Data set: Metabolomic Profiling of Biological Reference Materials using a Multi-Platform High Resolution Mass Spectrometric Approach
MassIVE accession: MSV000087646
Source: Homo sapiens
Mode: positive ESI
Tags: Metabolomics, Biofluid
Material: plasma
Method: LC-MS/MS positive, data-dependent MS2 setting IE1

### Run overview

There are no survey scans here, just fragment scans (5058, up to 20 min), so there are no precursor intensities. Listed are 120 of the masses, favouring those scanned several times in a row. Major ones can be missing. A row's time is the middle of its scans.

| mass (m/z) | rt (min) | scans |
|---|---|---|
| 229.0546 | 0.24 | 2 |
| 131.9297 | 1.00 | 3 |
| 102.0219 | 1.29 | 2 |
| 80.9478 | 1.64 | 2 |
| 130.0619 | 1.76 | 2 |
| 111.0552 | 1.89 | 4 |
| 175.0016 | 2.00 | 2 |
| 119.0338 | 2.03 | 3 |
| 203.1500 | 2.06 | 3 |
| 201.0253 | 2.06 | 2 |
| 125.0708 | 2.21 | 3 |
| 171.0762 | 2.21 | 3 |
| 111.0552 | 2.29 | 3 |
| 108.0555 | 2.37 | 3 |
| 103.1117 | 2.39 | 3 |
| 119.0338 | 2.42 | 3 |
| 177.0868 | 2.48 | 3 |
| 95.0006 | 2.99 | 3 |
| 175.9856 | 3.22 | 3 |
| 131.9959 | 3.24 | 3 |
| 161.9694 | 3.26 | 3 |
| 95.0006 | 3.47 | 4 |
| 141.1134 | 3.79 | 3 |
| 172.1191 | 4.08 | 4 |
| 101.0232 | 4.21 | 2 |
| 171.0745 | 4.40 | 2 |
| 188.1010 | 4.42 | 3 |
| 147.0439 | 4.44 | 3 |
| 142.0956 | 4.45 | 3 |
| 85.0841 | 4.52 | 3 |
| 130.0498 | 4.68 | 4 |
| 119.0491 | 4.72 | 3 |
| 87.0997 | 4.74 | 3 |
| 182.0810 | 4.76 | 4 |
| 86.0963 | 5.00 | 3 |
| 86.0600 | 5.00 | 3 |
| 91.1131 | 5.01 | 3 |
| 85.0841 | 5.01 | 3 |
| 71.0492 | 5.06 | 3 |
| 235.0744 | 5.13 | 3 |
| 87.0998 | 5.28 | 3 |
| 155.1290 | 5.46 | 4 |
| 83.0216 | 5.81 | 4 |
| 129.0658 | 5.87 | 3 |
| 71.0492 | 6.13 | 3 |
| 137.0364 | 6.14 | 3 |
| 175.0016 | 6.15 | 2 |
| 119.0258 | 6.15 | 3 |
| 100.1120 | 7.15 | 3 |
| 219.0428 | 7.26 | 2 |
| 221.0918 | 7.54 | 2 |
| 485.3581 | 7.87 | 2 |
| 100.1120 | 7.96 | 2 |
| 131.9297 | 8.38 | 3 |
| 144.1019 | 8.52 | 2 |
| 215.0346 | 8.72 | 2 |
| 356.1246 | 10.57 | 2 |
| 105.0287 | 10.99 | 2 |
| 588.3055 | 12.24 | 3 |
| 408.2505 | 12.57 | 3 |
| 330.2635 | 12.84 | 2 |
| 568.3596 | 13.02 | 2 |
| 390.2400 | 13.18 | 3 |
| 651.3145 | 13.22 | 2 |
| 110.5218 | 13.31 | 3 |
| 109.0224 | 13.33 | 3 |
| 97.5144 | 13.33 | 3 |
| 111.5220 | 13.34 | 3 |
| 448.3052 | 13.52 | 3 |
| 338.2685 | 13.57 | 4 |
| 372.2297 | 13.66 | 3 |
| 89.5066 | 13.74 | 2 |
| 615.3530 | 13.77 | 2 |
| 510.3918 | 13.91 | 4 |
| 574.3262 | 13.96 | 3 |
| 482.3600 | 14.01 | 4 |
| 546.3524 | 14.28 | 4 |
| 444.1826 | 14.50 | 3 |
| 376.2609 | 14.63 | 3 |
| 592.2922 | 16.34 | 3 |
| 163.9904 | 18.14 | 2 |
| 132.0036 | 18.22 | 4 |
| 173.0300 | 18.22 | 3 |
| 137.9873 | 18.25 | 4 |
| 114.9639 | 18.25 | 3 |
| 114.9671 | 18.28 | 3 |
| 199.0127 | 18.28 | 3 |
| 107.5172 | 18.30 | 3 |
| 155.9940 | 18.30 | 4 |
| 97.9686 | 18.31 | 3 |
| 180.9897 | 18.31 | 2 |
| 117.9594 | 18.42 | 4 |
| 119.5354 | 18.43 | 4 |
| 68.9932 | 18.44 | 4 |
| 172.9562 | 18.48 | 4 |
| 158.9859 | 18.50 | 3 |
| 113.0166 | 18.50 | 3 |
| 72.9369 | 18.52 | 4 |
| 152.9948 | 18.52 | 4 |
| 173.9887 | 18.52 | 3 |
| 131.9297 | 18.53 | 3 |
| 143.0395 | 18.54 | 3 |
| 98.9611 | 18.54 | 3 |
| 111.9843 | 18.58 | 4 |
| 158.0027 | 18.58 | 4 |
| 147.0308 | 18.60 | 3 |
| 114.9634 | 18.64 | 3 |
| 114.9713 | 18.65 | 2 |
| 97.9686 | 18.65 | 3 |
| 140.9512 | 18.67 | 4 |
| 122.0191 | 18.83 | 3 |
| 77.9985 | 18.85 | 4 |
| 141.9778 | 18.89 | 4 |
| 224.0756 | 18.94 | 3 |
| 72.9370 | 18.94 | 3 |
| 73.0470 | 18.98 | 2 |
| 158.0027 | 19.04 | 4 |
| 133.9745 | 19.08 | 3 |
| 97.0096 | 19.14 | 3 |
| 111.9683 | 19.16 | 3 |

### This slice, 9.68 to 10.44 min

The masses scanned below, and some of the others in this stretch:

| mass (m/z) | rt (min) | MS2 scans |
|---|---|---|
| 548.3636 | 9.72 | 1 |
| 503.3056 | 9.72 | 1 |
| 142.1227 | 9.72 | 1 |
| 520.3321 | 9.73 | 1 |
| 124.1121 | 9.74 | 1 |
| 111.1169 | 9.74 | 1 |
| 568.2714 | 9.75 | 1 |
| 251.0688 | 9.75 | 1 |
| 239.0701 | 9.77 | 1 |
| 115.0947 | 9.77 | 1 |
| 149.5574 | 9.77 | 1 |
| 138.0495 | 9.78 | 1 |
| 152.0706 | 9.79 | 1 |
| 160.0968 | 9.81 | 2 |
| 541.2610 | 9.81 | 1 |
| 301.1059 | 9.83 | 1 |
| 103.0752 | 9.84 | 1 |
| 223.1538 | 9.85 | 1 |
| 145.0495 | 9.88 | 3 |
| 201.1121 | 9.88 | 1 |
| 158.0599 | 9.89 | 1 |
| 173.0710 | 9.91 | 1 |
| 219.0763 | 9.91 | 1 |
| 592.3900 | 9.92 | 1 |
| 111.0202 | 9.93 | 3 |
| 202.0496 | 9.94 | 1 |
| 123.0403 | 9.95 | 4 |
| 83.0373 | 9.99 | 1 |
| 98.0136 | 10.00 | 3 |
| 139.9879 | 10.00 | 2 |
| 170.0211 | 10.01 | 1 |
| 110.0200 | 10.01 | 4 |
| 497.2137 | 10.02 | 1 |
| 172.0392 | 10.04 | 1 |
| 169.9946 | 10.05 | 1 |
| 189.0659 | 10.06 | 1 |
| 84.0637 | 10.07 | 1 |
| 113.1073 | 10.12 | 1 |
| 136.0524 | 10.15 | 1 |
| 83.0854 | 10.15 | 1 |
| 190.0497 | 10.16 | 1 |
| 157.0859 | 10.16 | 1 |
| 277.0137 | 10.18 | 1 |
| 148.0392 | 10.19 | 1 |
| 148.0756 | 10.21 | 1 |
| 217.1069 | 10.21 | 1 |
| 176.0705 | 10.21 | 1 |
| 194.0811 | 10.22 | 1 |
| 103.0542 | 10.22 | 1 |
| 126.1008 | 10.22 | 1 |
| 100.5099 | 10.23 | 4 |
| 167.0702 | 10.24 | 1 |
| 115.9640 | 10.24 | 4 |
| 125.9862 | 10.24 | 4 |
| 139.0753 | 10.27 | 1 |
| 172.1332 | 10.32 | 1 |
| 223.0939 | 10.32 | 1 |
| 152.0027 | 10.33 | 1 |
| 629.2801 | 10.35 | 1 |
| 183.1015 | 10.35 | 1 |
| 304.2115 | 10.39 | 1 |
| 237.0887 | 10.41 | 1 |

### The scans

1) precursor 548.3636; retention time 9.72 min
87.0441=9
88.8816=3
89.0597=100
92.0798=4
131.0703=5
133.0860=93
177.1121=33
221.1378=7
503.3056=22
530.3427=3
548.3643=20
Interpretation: Ion C24H54NO12+, likely [M+NH4]+ of C24H50O12; structure open. Class: Organooxygen compounds.
Ranked candidates for C24H50O12 [M+NH4]+: CCOCCOCCOCCOCCOCCOCCOCCOCCOCCOCCOCCO (in silico) 0.13 | none of these 0.87
Peak formulas, by exact mass: m/z 548.3643 C24H54NO12+ precursor | m/z 503.3056 C22H47O12+ (C2H7N lost) | m/z 221.1378 C10H21O5+ | m/z 177.1121 C8H17O4+ | m/z 133.0860 C6H13O3+ | m/z 131.0703 C6H11O3+ | m/z 89.0597 C4H9O2+ | m/z 87.0441 C4H7O2+

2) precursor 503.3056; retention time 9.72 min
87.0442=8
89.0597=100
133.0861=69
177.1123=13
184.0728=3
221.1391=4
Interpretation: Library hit: undecaethylene glycol; C22H46O12; [M+H]+; OCCOCCOCCOCCOCCOCCOCCOCCOCCOCCOCCO. Compound class: Organic oxygen compounds > Organooxygen compounds.
Peak formulas, by exact mass: m/z 221.1391 C10H21O5+ (*CCOCCOCCOCCOCCO) | m/z 177.1123 C8H17O4+ (*CCOCCOCCOCCO) | m/z 133.0861 C6H13O3+ (*CCOCCOCCO) | m/z 89.0597 C4H9O2+ (*CCOCCO) | m/z 87.0442 C4H7O2+

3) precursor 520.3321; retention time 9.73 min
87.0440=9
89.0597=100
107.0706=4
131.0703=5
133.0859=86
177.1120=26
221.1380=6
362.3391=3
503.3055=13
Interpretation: Appears at about the same time as scan 2, and the two masses fit one molecule, C22H46O12, as [M+H]+ there and [M+NH4]+ here. Neutral formula C22H46O12 ([M+NH4]+); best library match undecaethylene glycol, SMILES OCCOCCOCCOCCOCCOCCOCCOCCOCCOCCOCCO. Class: Organooxygen compounds.
Peak formulas, by exact mass: m/z 503.3055 C22H47O12+ (NH3 lost) | m/z 221.1380 C10H21O5+ (*CCOCCOCCOCCOCCO) | m/z 177.1120 C8H17O4+ (*CCOCCOCCOCCO) | m/z 133.0859 C6H13O3+ (*CCOCCOCCO) | m/z 131.0703 C6H11O3+ | m/z 89.0597 C4H9O2+ (*CCOCCO) | m/z 87.0440 C4H7O2+

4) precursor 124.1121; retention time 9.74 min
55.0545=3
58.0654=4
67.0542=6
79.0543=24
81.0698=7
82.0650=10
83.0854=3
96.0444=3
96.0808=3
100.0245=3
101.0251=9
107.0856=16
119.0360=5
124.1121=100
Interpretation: Ion formula C8H14N+; adduct and structure open.
Peak formulas, by exact mass: m/z 124.1121 C8H14N+ precursor | m/z 107.0856 C8H11+ (NH3 lost) | m/z 96.0808 C6H10N+ (C2H4 lost) | m/z 83.0854 C6H11+ (C2H3N lost) | m/z 82.0650 C5H8N+ (C3H6 lost) | m/z 81.0698 C6H9+ (C2H5N lost) | m/z 79.0543 C6H7+ (C2H7N lost) | m/z 67.0542 C5H7+ (C3H7N lost) | m/z 58.0654 C3H8N+ (C5H6 lost) | m/z 55.0545 C4H7+ (C4H7N lost)

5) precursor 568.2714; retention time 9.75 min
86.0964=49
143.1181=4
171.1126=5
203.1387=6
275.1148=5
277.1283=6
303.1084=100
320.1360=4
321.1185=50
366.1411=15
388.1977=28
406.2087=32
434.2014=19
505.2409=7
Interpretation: Small ions: 171.1126 C8H15N2O2+, 86.0964 C5H12N+. No formula scored well. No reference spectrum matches.

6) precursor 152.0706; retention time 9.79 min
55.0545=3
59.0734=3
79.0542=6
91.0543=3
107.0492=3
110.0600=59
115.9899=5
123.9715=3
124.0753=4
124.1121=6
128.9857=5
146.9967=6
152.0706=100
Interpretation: Ion formula C8H10NO2+; adduct and structure open.
Ranked candidates for C8H9NO2 [M+H]+: Acetaminophen, CC(=O)Nc1ccc(O)cc1 0.35 | 1,2,3,6-Tetrahydrophthalimide, O=C1NC(=O)C2CC=CCC12 0.04 | none of these 0.61
Peak formulas, by exact mass: m/z 152.0706 C8H10NO2+ precursor | m/z 124.0753 C7H10NO+ (CO lost) | m/z 110.0600 C6H8NO+ (C2H2O lost) | m/z 107.0492 C7H7O+ (CH3NO lost) | m/z 91.0543 C7H7+ (CH3NO2 lost) | m/z 79.0542 C6H7+ (C2H3NO2 lost) | m/z 55.0545 C4H7+ (C4H3NO2 lost)

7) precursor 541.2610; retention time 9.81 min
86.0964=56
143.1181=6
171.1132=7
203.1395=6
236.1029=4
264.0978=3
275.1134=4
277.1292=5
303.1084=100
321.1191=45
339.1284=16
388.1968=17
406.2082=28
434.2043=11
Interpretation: Small ions: 171.1132 C8H15N2O2+, 143.1181 C7H15N2O+, 86.0964 C5H12N+. Ranked ion formulas (unconfirmed): C23H37N6O9+, score 0.18. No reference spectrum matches.

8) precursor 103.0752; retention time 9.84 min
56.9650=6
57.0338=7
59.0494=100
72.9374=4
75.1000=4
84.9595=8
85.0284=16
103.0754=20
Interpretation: Ion formula C5H11O2+; adduct and structure open. May be an in-source fragment.
Peak formulas, by exact mass: m/z 103.0754 C5H11O2+ precursor | m/z 59.0494 C3H7O+ (C2H4O lost) | m/z 57.0338 C3H5O+ (C2H6O lost)

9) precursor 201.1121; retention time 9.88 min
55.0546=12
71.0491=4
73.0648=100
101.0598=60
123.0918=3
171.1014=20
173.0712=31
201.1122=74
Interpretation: Ion formula C10H17O4+; adduct and structure open.
Peak formulas, by exact mass: m/z 201.1122 C10H17O4+ precursor | m/z 171.1014 C9H15O3+ (CH2O lost) | m/z 101.0598 C5H9O2+ | m/z 73.0648 C4H9O+ | m/z 55.0546 C4H7+

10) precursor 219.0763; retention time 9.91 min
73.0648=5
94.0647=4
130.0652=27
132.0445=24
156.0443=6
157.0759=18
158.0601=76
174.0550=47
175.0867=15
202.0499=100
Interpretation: Ion C11H11N2O3+, likely [M+H]+ of C11H10N2O3; structure open.
Ranked candidates for C11H10N2O3 [M+H]+: 2-amino-3-(2-oxoindol-3-yl)propanoic acid, NC(CC1=c2ccccc2=NC1=O)C(=O)O 0.15 | 2-amino-2-(4-oxo-1H-quinolin-3-yl)acetic acid, NC(C(=O)O)c1c[nH]c2ccccc2c1=O 0.05 | 2-amino-3-(1H-indol-3-yl)-3-oxopropanoic acid, NC(C(=O)O)C(=O)c1c[nH]c2ccccc12 0.04 | none of these 0.76
Peak formulas, by exact mass: m/z 202.0499 C11H8NO3+ (NH3 lost) | m/z 175.0867 C10H11N2O+ (CO2 lost) | m/z 174.0550 C10H8NO2+ (CH3NO lost) | m/z 158.0601 C10H8NO+ (CH3NO2 lost) | m/z 157.0759 C10H9N2+ (CH2O3 lost) | m/z 156.0443 C10H6NO+ (CH5NO2 lost) | m/z 132.0445 C8H6NO+ (C3H5NO2 lost) | m/z 130.0652 C9H8N+ (C2H3NO3 lost)

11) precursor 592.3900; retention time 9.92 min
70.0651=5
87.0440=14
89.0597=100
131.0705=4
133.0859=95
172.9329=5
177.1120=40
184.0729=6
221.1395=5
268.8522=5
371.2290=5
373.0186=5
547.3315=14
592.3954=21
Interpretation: Ion C26H58NO13+, likely [M+NH4]+ of C26H54O13; structure open. Class: Organooxygen compounds.
Ranked candidates for C26H54O13 [M+NH4]+: CCOCCOCCOCCOCCOCCOCCOCCOCCOCCOCCOCCOCCO 0.43 | OCCOCCOCCOCCOCCOCCCCOCCOCCOCCOCCOCCOCCO 0.05 | none of these 0.52
Peak formulas, by exact mass: m/z 592.3954 C26H58NO13+ precursor | m/z 547.3315 C24H51O13+ (C2H7N lost) | m/z 177.1120 C8H17O4+ | m/z 133.0859 C6H13O3+ | m/z 131.0705 C6H11O3+ | m/z 89.0597 C4H9O2+ | m/z 87.0440 C4H7O2+

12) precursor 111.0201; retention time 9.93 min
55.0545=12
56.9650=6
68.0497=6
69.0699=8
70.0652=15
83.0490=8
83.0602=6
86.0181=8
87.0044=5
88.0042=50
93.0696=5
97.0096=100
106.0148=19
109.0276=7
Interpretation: No formula scored well. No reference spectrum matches.

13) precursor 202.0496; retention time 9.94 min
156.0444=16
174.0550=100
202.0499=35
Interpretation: Elutes with scan 10, and together they fit one molecule, C11H10N2O3, as [M+H]+ there and [M+H-NH3]+ here. The ion is then C11H8NO3+.
Peak formulas, by exact mass: m/z 202.0499 C11H8NO3+ precursor | m/z 174.0550 C10H8NO2+ (CO lost) | m/z 156.0444 C10H6NO+ (CH2O2 lost)

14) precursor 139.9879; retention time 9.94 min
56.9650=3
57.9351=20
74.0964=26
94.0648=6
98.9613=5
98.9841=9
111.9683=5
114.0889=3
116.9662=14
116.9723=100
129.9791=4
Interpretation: Reads as inorganic or metal-containing ion.

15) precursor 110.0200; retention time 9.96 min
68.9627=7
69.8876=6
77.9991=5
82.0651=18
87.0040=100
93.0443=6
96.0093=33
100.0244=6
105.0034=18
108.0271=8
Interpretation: Reads as inorganic or metal-containing ion.

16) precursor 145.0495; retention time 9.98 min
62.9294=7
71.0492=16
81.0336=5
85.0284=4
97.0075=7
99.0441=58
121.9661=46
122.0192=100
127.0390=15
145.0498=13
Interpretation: Ion formula C6H9O4+; adduct and structure open. Some main peaks are unassigned, so the spectrum may be mixed.

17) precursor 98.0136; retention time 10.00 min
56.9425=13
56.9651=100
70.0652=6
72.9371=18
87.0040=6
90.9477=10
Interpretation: Reads as inorganic or metal-containing ion.

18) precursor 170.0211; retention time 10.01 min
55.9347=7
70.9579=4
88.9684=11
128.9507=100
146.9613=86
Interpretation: Reads as inorganic or metal-containing ion.

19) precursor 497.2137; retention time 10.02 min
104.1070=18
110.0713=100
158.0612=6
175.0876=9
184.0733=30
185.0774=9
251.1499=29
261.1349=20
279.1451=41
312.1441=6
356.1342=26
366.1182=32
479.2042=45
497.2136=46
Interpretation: Losses from the precursor: H2O to 479.2042. Small ions: 110.0713 C5H8N3+, 104.1070 C5H14NO+. No formula scored well. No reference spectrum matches.

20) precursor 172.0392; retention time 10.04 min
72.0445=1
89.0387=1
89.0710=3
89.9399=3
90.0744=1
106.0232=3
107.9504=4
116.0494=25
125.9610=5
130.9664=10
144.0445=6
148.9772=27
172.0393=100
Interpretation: Ion formula C10H6NO2+; adduct and structure open. This ion alone may not settle the call.

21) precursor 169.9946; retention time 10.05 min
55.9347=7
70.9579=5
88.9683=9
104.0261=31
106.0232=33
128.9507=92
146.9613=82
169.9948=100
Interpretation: Reads as inorganic or metal-containing ion.

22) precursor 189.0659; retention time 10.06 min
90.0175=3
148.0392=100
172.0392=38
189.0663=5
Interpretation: Ion formula C10H9N2O2+; adduct and structure open.
Peak formulas, by exact mass: m/z 189.0663 C10H9N2O2+ precursor | m/z 172.0392 C10H6NO2+ (NH3 lost) | m/z 148.0392 C8H6NO2+ (C2H3N lost)

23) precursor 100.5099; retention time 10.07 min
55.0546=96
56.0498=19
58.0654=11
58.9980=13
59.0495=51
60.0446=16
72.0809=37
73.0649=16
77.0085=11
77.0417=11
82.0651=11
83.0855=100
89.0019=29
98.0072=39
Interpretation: No formula scored well. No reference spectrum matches.

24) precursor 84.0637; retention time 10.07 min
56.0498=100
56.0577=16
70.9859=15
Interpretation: Ion C4H7N2+, likely [M+H]+ of C4H6N2; structure open. The selected precursor is its M+1 isotope peak.

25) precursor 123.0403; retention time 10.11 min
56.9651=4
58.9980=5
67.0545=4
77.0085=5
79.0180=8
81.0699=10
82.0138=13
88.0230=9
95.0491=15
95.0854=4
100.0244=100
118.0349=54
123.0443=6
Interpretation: Likely magnesium adduct ion: MgC4H7N2O+.

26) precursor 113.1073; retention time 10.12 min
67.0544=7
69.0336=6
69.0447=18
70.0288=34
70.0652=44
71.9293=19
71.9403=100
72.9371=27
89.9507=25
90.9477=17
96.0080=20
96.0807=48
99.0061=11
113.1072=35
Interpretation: Tentative composition C6H13N2+.

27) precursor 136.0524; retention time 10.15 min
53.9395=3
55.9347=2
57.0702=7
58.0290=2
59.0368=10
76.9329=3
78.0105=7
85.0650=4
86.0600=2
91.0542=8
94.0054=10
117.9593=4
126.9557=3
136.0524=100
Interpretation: [M+H]+ of C5H10ClNO, probably N-chloro-3-methylbutanamide, CC(C)CC(=O)NCl.
Ranked candidates for C5H10ClNO [M+H]+: N-chloro-3-methylbutanamide, CC(C)CC(=O)NCl 0.74 | none of these 0.26
Peak formulas, by exact mass: m/z 136.0524 C5H11ClNO+ precursor | m/z 94.0054 C2H5ClNO+ (C3H6 lost) | m/z 86.0600 C4H8NO+ (CH3Cl lost) | m/z 85.0650 C5H9O+ (*C(=O)CC(C)C) | m/z 78.0105 C2H5ClN+ (C3H6O lost) | m/z 58.0290 C2H4NO+ (C3H7Cl lost) | m/z 57.0702 C4H9+ (*CC(C)C)

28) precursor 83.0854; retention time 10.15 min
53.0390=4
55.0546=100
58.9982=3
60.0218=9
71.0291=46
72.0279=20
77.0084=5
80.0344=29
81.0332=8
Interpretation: Ion formula C6H11+; adduct and structure open.
Ranked candidates for C6H12O [M+H-H2O]+: 3-Hexen-1-ol, CCC=CCCO 0.20 | 1-hexen-3-ol, C=CC(O)CCC 0.08 | Cyclohexanol, OC1CCCCC1 0.06 | none of these 0.66
Peak formulas, by exact mass: m/z 55.0546 C4H7+ (C2H4 lost) | m/z 53.0390 C4H5+ (C2H6 lost)

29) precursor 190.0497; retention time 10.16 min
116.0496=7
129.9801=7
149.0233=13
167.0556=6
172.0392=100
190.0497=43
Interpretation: Ion C10H8NO3+, likely [M+H]+ of C10H7NO3; structure open.
Peak formulas, by exact mass: m/z 190.0497 C10H8NO3+ precursor | m/z 172.0392 C10H6NO2+ (H2O lost) | m/z 149.0233 C8H5O3+ (C2H3N lost) | m/z 116.0496 C8H6N+ (C2H2O3 lost)

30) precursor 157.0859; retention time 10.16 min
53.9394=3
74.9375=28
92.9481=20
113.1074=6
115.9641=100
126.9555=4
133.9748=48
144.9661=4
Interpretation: Reads as inorganic or metal-containing ion.

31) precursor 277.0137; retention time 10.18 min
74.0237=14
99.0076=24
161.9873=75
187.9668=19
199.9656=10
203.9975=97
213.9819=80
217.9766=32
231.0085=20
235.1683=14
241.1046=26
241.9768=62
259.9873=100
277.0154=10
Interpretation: Ion C10H11Cl2N2O3+, likely [M+H]+ of C10H10Cl2N2O3; structure open. Class: Organooxygen compounds.
Ranked candidates for C10H10Cl2N2O3 [M+H]+: Nc1cc(Cl)c(Cl)cc1C(=O)CC(N)C(=O)O (in silico) 0.06 | Nc1c(Cl)cc(Cl)cc1C(=O)CC(N)C(=O)O (in silico) 0.06 | none of these 0.88
Peak formulas, by exact mass: m/z 277.0154 C10H11Cl2N2O3+ precursor | m/z 259.9873 C10H8Cl2NO3+ (NH3 lost) | m/z 241.9768 C10H6Cl2NO2+ (H2O + NH3 lost) | m/z 231.0085 C9H9Cl2N2O+ (CH2O2 lost) | m/z 217.9766 C8H6Cl2NO2+ (C2H5NO lost) | m/z 213.9819 C9H6Cl2NO+ (CH5NO2 lost) | m/z 203.9975 C8H8Cl2NO+ (C2H3NO2 lost) | m/z 199.9656 C8H4Cl2NO+ (C2H7NO2 lost) | m/z 187.9668 C7H4Cl2NO+ (C3H7NO2 lost) | m/z 161.9873 C6H6Cl2N+ | m/z 99.0076 C4H3O3+ | m/z 74.0237 C2H4NO2+

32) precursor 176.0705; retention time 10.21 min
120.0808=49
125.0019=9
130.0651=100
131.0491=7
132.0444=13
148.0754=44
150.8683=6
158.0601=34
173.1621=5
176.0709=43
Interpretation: Ion C10H10NO2+, likely [M+H]+ of C10H9NO2; structure open.
Peak formulas, by exact mass: m/z 176.0709 C10H10NO2+ precursor | m/z 158.0601 C10H8NO+ (H2O lost) | m/z 148.0754 C9H10NO+ (CO lost) | m/z 132.0444 C8H6NO+ (C2H4O lost) | m/z 131.0491 C9H7O+ (CH3NO lost) | m/z 130.0651 C9H8N+ (CH2O2 lost) | m/z 120.0808 C8H10N+ (C2O2 lost)

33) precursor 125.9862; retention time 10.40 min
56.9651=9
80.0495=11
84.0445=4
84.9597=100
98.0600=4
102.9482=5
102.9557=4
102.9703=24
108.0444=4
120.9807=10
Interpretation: Likely calcium adduct ion: CaC3H4NO2+.

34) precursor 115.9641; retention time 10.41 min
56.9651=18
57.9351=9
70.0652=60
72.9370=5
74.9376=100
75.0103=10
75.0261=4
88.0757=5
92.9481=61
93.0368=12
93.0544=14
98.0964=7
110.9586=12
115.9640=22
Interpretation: Likely nickel adduct ion: NiC2H4NO+.

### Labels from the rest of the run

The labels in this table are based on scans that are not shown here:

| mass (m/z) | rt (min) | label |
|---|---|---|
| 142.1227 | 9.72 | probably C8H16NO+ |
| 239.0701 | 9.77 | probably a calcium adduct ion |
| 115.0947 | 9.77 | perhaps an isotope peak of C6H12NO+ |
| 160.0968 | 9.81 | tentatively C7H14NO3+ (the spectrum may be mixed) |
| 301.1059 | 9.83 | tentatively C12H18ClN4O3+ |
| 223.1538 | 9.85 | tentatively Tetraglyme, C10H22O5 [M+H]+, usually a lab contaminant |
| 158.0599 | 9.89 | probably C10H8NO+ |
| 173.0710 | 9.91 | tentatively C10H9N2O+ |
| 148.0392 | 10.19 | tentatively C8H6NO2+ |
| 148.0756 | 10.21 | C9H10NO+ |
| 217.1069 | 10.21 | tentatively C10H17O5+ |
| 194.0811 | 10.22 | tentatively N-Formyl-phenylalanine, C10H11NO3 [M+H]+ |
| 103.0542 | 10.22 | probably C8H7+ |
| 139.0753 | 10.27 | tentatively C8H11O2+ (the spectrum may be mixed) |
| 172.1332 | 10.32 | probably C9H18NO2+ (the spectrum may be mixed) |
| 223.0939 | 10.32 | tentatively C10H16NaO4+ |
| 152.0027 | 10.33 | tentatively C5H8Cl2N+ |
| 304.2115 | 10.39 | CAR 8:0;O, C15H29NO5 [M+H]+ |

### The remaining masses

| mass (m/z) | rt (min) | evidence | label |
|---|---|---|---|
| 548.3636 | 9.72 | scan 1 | probably C24H50O12 [M+NH4]+, in a PEG-type series, so probably a contaminant |
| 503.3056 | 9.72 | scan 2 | putatively undecaethylene glycol, C22H46O12 [M+H]+, usually a lab contaminant |
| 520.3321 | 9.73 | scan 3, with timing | probably [M+NH4]+ of the molecule that gives 503.3056 (putatively undecaethylene glycol), usually a lab contaminant |
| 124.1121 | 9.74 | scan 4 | C8H14N+ |
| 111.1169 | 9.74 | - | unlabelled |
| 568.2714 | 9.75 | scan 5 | unlabelled |
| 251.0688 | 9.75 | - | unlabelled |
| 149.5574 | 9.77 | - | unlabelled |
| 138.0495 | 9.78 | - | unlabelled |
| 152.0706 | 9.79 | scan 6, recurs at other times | C8H10NO2+ (perhaps background, or a peak's tail) |
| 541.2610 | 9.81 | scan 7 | unlabelled |
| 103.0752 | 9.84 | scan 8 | C5H11O2+ |
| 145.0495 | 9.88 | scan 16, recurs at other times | probably C6H9O4+ (the spectrum may be mixed) (perhaps background, or a peak's tail) |
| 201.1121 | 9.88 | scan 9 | C10H17O4+ |
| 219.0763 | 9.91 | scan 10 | probably C11H10N2O3 [M+H]+ |
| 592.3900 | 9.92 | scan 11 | probably C26H54O13 [M+NH4]+, in a PEG-type series, so probably a contaminant |
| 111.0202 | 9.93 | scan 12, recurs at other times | unlabelled (perhaps background, or a peak's tail) |
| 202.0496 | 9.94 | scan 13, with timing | probably [M+H-NH3]+ of the molecule that gives 219.0763 (C11H10N2O3) |
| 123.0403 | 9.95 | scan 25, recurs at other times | probably a magnesium adduct ion (perhaps background, or a peak's tail) |
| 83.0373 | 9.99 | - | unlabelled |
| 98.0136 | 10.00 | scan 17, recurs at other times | probably an inorganic or metal-containing ion (perhaps background, or a peak's tail) |
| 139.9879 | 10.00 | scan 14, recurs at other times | probably an inorganic or metal-containing ion (perhaps background, or a peak's tail) |
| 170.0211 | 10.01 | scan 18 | probably an inorganic or metal-containing ion |
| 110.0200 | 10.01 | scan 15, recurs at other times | probably an inorganic or metal-containing ion (perhaps background, or a peak's tail) |
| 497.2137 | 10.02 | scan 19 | unlabelled |
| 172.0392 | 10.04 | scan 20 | probably C10H6NO2+ |
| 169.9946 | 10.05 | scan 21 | probably an inorganic or metal-containing ion |
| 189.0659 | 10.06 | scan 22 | C10H9N2O2+ |
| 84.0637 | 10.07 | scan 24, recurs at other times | perhaps an isotope peak of C4H7N2+ (perhaps background, or a peak's tail) |
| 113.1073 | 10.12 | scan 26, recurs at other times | tentatively C6H13N2+ (perhaps background, or a peak's tail) |
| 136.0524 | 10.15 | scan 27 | likely N-chloro-3-methylbutanamide, C5H10ClNO [M+H]+ |
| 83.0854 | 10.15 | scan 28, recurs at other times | C6H11+ (perhaps background, or a peak's tail) |
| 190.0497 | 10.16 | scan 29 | probably C10H7NO3 [M+H]+ |
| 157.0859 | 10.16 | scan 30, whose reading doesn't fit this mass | unlabelled |
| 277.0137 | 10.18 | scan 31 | probably C10H10Cl2N2O3 [M+H]+ |
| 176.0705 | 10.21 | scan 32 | probably C10H9NO2 [M+H]+ |
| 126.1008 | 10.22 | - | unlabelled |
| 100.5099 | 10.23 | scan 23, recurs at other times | unlabelled (perhaps background, or a peak's tail) |
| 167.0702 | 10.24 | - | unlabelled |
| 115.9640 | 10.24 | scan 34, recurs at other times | probably a nickel adduct ion (perhaps background, or a peak's tail) |
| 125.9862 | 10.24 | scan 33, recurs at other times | probably a calcium adduct ion (perhaps background, or a peak's tail) |
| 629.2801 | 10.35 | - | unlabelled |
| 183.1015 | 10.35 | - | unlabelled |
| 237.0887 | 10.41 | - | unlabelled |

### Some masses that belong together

- At 9.72 min, 2 masses probably come from one molecule, putatively undecaethylene glycol (C22H46O12), usually a lab contaminant: 503.3056 [M+H]+ and 520.3321 [M+NH4]+.
- At 9.91 min, 2 masses probably come from one molecule, C11H10N2O3: 219.0763 [M+H]+ and 202.0496 [M+H-NH3]+.